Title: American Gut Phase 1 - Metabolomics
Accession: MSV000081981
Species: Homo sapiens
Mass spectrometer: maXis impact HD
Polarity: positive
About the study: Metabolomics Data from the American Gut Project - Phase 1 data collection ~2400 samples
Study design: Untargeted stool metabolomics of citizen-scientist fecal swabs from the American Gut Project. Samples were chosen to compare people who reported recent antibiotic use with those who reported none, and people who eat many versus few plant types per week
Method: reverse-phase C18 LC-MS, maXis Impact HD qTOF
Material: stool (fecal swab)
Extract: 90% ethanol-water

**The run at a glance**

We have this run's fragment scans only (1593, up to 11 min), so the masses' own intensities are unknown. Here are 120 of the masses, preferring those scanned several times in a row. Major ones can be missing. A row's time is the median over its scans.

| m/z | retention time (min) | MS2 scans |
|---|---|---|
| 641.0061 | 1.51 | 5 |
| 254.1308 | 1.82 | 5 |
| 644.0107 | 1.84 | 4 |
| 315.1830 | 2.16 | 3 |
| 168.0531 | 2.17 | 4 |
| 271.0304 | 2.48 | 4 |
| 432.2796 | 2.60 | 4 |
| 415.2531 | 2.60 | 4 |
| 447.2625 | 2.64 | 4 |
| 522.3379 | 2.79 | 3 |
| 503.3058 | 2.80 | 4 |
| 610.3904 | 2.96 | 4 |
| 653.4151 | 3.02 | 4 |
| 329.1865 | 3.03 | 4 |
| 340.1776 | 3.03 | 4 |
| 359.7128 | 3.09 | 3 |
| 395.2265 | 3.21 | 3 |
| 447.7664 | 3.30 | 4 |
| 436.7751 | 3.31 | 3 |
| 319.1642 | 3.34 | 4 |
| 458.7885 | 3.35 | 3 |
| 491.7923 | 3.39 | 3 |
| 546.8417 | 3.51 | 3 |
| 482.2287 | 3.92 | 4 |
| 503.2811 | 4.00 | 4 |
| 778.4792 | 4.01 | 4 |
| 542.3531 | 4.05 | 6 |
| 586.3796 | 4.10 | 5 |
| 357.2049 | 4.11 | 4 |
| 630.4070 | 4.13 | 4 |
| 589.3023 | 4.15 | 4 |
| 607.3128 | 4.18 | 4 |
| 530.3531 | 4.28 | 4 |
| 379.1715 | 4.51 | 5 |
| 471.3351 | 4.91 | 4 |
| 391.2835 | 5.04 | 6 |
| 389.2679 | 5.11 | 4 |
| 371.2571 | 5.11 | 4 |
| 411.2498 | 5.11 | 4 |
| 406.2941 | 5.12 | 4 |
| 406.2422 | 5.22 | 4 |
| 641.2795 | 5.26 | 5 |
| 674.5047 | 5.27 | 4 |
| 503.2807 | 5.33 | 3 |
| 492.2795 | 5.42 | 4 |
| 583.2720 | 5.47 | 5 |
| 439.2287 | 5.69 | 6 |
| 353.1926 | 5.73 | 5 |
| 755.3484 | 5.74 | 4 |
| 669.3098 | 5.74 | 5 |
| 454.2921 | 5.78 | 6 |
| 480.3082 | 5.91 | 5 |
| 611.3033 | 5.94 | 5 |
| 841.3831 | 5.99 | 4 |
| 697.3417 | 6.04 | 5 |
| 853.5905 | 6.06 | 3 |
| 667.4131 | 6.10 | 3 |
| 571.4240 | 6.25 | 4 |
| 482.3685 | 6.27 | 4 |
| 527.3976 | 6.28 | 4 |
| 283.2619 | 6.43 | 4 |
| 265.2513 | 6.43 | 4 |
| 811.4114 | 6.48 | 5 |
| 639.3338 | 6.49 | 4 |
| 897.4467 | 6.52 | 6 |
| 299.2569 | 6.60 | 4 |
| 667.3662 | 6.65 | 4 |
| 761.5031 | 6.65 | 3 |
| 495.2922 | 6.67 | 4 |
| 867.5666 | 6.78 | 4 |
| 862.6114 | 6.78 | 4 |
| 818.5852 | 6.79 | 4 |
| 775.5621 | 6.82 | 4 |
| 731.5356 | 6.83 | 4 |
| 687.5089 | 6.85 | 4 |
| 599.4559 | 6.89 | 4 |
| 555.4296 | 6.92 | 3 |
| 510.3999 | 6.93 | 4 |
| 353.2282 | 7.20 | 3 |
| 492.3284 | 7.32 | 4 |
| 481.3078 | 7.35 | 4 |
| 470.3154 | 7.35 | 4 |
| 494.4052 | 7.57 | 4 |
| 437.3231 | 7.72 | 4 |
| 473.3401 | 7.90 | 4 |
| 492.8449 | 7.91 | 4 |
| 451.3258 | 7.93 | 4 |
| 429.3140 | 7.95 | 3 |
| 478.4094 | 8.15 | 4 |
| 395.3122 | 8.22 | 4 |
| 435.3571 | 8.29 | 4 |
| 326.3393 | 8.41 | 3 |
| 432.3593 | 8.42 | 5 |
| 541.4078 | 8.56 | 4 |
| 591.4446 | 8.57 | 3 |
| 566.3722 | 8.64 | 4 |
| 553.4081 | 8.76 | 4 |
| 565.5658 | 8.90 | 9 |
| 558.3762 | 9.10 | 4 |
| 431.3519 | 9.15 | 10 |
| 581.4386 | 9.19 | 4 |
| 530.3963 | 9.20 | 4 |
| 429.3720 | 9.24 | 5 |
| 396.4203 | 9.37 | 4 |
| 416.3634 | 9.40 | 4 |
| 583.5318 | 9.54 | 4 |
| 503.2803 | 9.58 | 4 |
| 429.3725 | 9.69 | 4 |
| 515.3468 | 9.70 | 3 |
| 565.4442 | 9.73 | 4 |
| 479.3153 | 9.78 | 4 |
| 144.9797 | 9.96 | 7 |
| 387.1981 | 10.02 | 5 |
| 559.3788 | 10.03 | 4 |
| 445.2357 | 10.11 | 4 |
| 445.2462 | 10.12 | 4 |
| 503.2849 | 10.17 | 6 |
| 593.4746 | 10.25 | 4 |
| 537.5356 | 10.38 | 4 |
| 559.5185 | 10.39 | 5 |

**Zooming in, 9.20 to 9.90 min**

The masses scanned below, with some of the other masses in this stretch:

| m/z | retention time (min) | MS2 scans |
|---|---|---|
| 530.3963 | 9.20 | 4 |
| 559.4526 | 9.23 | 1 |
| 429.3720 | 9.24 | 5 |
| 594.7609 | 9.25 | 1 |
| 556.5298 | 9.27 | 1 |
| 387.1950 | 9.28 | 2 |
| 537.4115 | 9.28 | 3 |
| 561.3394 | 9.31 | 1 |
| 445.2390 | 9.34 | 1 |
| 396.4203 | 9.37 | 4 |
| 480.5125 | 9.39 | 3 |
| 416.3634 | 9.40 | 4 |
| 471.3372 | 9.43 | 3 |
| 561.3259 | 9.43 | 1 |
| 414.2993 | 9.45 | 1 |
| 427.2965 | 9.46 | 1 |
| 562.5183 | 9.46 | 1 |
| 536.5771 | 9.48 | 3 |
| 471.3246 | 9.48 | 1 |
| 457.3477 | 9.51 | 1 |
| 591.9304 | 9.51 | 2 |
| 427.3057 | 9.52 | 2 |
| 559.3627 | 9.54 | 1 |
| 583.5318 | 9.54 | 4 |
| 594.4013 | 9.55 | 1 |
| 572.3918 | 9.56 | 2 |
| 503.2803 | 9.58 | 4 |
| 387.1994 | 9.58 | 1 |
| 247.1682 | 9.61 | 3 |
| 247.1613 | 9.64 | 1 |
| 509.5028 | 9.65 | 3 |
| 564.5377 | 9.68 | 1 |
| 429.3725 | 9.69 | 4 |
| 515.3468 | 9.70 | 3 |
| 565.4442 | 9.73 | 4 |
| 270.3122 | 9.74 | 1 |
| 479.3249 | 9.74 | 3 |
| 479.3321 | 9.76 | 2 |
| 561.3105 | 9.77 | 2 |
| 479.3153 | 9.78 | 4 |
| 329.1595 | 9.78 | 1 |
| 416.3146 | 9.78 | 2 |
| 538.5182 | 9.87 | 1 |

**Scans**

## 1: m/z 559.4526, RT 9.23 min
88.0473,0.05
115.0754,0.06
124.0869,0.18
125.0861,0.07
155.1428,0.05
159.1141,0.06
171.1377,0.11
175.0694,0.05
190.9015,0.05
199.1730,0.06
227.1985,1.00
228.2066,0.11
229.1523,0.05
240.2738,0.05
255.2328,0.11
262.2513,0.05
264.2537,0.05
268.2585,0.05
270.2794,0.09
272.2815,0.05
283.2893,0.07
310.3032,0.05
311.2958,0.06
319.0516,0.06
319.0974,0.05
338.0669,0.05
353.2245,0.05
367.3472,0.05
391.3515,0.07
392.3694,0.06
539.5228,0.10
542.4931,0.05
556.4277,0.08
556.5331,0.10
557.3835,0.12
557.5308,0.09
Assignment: Best ion formula, uncertain: C32H63O7+. This scan alone may not settle the call.

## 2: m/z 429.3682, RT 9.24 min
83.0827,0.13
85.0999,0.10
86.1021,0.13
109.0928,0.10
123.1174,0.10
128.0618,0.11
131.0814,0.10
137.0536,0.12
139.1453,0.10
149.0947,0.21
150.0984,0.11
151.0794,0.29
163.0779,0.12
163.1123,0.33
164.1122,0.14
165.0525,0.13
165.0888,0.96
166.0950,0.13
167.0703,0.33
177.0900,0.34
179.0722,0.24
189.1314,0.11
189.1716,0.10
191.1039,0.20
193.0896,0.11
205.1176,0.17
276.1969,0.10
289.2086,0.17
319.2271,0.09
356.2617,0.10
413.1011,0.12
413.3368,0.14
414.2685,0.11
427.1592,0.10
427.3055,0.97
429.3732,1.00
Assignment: By mass alone: 163.1123 C11H15O+, 123.1174 C9H15+.

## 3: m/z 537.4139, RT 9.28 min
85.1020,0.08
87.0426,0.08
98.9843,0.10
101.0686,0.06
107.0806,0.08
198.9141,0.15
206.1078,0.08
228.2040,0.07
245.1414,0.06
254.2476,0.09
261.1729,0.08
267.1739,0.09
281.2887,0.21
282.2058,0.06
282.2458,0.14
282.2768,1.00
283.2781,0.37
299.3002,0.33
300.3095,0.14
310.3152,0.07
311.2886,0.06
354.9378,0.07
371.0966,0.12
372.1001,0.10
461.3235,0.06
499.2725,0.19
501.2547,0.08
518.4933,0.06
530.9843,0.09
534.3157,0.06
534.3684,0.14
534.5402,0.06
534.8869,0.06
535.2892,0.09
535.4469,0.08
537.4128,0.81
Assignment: Best ion formula, uncertain: C30H58NaO6+. Another ion of the same compound would help confirm this. Much of the strong signal is not assigned to this ion.

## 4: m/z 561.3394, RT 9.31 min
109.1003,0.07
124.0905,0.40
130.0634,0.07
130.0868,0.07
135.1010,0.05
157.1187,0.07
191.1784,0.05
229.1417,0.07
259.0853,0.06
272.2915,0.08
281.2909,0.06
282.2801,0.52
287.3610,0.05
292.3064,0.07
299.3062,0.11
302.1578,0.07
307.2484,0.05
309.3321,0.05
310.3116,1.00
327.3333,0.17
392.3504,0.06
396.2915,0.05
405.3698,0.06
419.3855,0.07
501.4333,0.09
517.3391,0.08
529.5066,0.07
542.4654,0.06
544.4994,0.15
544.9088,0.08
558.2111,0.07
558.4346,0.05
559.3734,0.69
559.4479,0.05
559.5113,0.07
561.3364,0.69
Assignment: By mass alone: 135.1010 C6H15O3+, 130.0868 C6H12NO2+, 109.1003 C8H13+.

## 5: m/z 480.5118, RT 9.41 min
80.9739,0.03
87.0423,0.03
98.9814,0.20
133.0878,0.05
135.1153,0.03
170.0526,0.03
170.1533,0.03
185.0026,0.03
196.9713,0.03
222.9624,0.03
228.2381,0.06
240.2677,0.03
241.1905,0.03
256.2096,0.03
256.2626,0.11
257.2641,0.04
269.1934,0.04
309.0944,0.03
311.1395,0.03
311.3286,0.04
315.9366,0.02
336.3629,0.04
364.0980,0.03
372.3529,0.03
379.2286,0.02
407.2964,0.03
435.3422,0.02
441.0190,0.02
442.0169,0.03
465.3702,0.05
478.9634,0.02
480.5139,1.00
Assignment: Best ion formula, uncertain: C32H66NO+. This scan alone may not settle the call.

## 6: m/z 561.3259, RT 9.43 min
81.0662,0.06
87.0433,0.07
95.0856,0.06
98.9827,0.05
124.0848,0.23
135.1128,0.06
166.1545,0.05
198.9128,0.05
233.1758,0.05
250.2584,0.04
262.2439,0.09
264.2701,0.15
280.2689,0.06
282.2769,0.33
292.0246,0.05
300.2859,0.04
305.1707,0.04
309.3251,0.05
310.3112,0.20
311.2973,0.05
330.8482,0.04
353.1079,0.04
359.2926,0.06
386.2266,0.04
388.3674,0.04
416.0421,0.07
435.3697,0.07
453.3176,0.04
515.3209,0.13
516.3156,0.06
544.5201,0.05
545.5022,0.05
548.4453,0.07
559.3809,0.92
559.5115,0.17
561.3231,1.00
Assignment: Losses from the precursor: CH2O2 to 515.3209. By mass alone: 95.0856 C7H11+, 87.0433 C4H7O2+.

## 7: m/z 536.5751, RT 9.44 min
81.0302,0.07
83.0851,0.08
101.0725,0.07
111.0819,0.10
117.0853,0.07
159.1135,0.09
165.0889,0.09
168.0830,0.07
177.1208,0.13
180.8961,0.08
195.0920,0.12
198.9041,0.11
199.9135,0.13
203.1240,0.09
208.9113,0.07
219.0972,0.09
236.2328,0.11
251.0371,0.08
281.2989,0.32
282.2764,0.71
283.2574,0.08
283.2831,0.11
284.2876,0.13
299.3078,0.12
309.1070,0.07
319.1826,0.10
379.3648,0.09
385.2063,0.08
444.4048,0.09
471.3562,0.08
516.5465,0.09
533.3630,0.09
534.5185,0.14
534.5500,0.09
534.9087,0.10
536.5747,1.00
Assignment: Best ion formula, uncertain: C36H74NO+. This scan alone may not settle the call.

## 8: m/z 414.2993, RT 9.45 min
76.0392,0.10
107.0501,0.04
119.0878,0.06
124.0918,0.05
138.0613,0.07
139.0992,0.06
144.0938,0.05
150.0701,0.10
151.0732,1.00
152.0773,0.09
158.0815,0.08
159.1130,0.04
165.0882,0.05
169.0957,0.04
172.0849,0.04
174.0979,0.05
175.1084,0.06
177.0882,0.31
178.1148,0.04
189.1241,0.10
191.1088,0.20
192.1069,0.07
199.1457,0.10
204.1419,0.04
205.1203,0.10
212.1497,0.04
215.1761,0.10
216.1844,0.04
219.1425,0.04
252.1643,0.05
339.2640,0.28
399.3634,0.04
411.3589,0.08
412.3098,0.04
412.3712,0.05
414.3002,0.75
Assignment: Composition C26H40NO3+; not identified further. This scan alone may not settle the call. Much of the strong signal is not assigned to this ion.

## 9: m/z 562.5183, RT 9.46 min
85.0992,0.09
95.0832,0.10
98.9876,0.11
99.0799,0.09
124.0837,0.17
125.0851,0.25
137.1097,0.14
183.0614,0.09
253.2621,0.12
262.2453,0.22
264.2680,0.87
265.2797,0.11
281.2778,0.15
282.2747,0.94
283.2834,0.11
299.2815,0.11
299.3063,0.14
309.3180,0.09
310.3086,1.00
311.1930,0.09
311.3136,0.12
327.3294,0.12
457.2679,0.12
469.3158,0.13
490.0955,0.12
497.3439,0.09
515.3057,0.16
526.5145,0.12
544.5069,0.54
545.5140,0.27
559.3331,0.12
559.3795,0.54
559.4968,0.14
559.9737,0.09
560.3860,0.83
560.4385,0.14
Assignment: C36H68NO3+; most likely C36H67NO3 as [M+H]+. No structure assigned.

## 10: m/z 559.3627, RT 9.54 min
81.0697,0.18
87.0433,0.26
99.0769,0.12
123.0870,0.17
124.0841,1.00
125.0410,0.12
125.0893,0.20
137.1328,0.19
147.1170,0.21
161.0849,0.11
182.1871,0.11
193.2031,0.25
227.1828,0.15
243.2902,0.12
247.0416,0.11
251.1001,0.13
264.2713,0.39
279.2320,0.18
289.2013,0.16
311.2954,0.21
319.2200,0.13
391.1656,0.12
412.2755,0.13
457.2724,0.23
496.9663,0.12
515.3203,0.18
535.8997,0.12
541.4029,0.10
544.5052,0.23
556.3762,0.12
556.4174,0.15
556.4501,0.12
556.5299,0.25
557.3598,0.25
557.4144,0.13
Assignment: Best ion formula, uncertain: C33H51O7+.

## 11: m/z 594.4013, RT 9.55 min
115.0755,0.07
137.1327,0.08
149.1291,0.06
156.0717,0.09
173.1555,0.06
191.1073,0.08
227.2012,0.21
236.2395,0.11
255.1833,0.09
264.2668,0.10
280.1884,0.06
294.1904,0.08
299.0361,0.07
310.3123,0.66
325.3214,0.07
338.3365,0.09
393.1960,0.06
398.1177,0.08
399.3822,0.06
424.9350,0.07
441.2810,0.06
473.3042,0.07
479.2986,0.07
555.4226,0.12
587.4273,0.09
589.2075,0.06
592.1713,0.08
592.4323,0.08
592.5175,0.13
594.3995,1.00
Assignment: By mass alone: 137.1327 C10H17+, 115.0755 C6H11O2+.

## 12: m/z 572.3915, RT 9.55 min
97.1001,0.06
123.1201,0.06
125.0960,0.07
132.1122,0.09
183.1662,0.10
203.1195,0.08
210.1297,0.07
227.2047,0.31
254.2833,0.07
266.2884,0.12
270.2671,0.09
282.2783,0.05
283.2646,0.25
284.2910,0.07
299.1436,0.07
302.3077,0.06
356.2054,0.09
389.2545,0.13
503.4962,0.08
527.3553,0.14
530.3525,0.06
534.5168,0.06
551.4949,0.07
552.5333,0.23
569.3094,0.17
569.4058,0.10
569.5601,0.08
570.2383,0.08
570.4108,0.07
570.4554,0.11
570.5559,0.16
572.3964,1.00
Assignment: By mass alone: 132.1122 C5H14N3O+, 97.1001 C7H13+.

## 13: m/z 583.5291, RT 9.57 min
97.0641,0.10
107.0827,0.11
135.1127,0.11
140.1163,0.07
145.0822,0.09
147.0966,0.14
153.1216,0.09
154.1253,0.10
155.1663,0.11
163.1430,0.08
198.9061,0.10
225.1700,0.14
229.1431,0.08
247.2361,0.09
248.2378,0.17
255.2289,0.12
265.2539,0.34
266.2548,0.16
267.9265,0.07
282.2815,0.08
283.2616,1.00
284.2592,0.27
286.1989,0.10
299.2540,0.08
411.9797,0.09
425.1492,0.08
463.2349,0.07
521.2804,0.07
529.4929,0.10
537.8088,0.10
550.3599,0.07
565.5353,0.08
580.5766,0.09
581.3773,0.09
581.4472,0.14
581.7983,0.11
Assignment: Best ion formula, uncertain: C36H71O5+.

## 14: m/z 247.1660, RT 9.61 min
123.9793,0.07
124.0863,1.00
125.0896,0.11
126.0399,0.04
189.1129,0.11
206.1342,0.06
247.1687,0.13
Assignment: Best ion formula, uncertain: C12H19N6+. This scan alone may not settle the call.
Peaks:
  m/z 247.1687 C12H19N6+ precursor
  m/z 189.1129 C10H13N4+ (C2H6N2 lost)
  m/z 124.0863 C6H10N3+

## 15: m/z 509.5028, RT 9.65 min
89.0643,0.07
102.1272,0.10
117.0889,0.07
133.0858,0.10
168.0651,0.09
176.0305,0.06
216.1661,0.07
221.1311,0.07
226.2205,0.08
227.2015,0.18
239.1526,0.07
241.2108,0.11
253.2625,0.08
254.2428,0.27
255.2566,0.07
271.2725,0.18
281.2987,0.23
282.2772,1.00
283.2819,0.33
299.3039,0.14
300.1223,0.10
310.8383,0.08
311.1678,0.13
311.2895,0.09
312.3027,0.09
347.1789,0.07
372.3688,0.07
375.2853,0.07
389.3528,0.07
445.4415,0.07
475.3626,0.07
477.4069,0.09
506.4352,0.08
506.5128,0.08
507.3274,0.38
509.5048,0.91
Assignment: Best ion formula, uncertain: C32H65N2O2+. This scan alone may not settle the call.
Candidates for C32H64N2O2 [M+H]+, with the chance of each:
  11% N-[2-(tetradecanoylamino)ethyl]hexadecanamide, CCCCCCCCCCCCCCCC(=O)NCCNC(=O)CCCCCCCCCCCCC
  3% N-[4-(tetradecanoylamino)butyl]tetradecanamide, CCCCCCCCCCCCCC(=O)NCCCCNC(=O)CCCCCCCCCCCCC
  86% none of these
Peaks:
  m/z 509.5048 C32H65N2O2+ precursor
  m/z 445.4415 C31H57O+
  m/z 299.3039 C18H39N2O+
  m/z 282.2772 C18H36NO+
  m/z 271.2725 C16H35N2O+
  m/z 253.2625 C16H33N2+
  m/z 227.2015 C14H27O2+
  m/z 102.1272 C6H16N+

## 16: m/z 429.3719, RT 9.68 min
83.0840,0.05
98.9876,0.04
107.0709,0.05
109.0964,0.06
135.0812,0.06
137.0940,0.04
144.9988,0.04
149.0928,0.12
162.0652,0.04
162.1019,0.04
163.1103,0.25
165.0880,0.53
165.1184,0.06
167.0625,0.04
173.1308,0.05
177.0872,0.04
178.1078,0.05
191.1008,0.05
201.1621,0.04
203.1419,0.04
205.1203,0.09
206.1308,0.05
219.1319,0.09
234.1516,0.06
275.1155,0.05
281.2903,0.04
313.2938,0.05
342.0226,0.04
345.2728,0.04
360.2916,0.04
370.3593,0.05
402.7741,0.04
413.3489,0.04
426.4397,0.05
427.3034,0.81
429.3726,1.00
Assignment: Best ion formula, uncertain: C29H49O2+.

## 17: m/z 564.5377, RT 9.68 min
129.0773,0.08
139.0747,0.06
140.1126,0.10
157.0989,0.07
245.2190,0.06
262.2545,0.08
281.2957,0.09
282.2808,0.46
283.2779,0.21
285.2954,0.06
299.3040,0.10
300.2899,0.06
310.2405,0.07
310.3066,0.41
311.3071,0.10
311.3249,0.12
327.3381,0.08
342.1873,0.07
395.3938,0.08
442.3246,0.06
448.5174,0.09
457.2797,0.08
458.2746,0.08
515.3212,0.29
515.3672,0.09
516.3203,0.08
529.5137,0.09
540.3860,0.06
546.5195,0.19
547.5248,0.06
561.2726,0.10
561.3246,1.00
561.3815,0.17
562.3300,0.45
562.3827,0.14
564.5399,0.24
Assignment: Composition C36H70NO3+; not identified further. This scan alone may not settle the call. Much of the strong signal is not assigned to this ion.

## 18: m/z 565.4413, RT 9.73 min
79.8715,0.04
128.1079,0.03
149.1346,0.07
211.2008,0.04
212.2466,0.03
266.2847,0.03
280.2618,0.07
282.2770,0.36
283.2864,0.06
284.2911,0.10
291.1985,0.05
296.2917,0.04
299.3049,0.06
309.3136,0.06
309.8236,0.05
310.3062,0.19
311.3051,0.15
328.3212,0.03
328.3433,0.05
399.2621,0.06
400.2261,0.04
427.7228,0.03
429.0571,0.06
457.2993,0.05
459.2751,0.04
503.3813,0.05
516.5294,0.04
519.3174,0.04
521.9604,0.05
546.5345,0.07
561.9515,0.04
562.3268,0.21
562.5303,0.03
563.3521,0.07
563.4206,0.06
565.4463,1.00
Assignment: Best ion formula, uncertain: C32H62NaO6+. Another ion of the same compound would help confirm this.

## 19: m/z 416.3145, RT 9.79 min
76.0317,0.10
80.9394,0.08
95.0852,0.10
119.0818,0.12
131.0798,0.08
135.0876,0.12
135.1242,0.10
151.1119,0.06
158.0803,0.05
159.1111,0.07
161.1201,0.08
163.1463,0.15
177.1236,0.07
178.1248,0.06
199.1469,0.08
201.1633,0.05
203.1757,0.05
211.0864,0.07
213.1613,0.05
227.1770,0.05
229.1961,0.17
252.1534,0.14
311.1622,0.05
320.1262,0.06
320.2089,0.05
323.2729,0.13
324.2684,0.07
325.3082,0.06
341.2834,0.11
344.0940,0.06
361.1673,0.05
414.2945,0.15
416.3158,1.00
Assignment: Best ion formula, uncertain: C26H42NO3+.

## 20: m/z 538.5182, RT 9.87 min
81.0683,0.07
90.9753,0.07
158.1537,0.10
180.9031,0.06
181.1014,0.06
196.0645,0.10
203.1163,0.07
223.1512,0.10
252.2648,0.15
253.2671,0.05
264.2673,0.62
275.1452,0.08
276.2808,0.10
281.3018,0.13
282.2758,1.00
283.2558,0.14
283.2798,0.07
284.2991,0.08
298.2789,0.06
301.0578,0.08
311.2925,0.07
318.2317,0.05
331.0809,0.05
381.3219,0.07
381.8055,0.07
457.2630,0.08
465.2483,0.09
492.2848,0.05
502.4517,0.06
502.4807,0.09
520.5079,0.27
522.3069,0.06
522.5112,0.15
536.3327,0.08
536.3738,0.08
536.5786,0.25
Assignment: Composition C34H68NO3+; not identified further. Much of the strong signal is not assigned to this ion.

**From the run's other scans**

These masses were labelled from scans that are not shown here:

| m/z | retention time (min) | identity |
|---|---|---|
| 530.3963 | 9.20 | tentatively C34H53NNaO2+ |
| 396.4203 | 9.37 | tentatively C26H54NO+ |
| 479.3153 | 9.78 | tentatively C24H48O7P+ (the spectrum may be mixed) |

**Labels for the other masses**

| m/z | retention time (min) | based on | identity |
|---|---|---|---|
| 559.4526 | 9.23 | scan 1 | tentatively C32H63O7+ |
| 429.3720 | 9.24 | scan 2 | unlabelled |
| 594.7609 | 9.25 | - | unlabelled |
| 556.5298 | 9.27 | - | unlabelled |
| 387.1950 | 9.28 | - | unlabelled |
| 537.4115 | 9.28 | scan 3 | tentatively C30H58NaO6+ (the spectrum may be mixed) |
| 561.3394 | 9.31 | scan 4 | unlabelled |
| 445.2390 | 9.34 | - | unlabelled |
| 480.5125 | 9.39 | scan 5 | tentatively C32H66NO+ |
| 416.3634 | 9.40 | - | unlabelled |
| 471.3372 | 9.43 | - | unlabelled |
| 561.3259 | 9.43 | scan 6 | unlabelled |
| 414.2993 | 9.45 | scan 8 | probably C26H40NO3+ (the spectrum may be mixed) |
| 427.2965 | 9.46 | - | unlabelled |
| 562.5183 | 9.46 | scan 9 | probably C36H67NO3 [M+H]+ |
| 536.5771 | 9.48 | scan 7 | tentatively C36H74NO+ |
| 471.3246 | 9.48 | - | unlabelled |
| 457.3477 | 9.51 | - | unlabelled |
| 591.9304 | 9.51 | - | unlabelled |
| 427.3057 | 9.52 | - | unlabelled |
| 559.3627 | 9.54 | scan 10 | tentatively C33H51O7+ |
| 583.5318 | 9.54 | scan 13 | tentatively C36H71O5+ |
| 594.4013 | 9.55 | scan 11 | unlabelled |
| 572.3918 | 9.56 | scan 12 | unlabelled |
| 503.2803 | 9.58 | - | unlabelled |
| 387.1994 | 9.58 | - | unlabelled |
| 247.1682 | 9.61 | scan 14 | tentatively C12H19N6+ |
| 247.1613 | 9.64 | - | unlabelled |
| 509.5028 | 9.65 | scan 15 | tentatively C32H65N2O2+ |
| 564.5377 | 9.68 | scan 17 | probably C36H70NO3+ (the spectrum may be mixed) |
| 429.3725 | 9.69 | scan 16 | tentatively C29H49O2+ |
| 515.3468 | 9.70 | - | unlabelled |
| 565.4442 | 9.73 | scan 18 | tentatively C32H62NaO6+ |
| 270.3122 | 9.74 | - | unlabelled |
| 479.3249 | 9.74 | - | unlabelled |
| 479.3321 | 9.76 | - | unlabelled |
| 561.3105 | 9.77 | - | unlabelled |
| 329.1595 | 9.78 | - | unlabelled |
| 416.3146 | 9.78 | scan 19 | tentatively C26H42NO3+ |
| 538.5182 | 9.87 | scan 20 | probably C34H68NO3+ (the spectrum may be mixed) |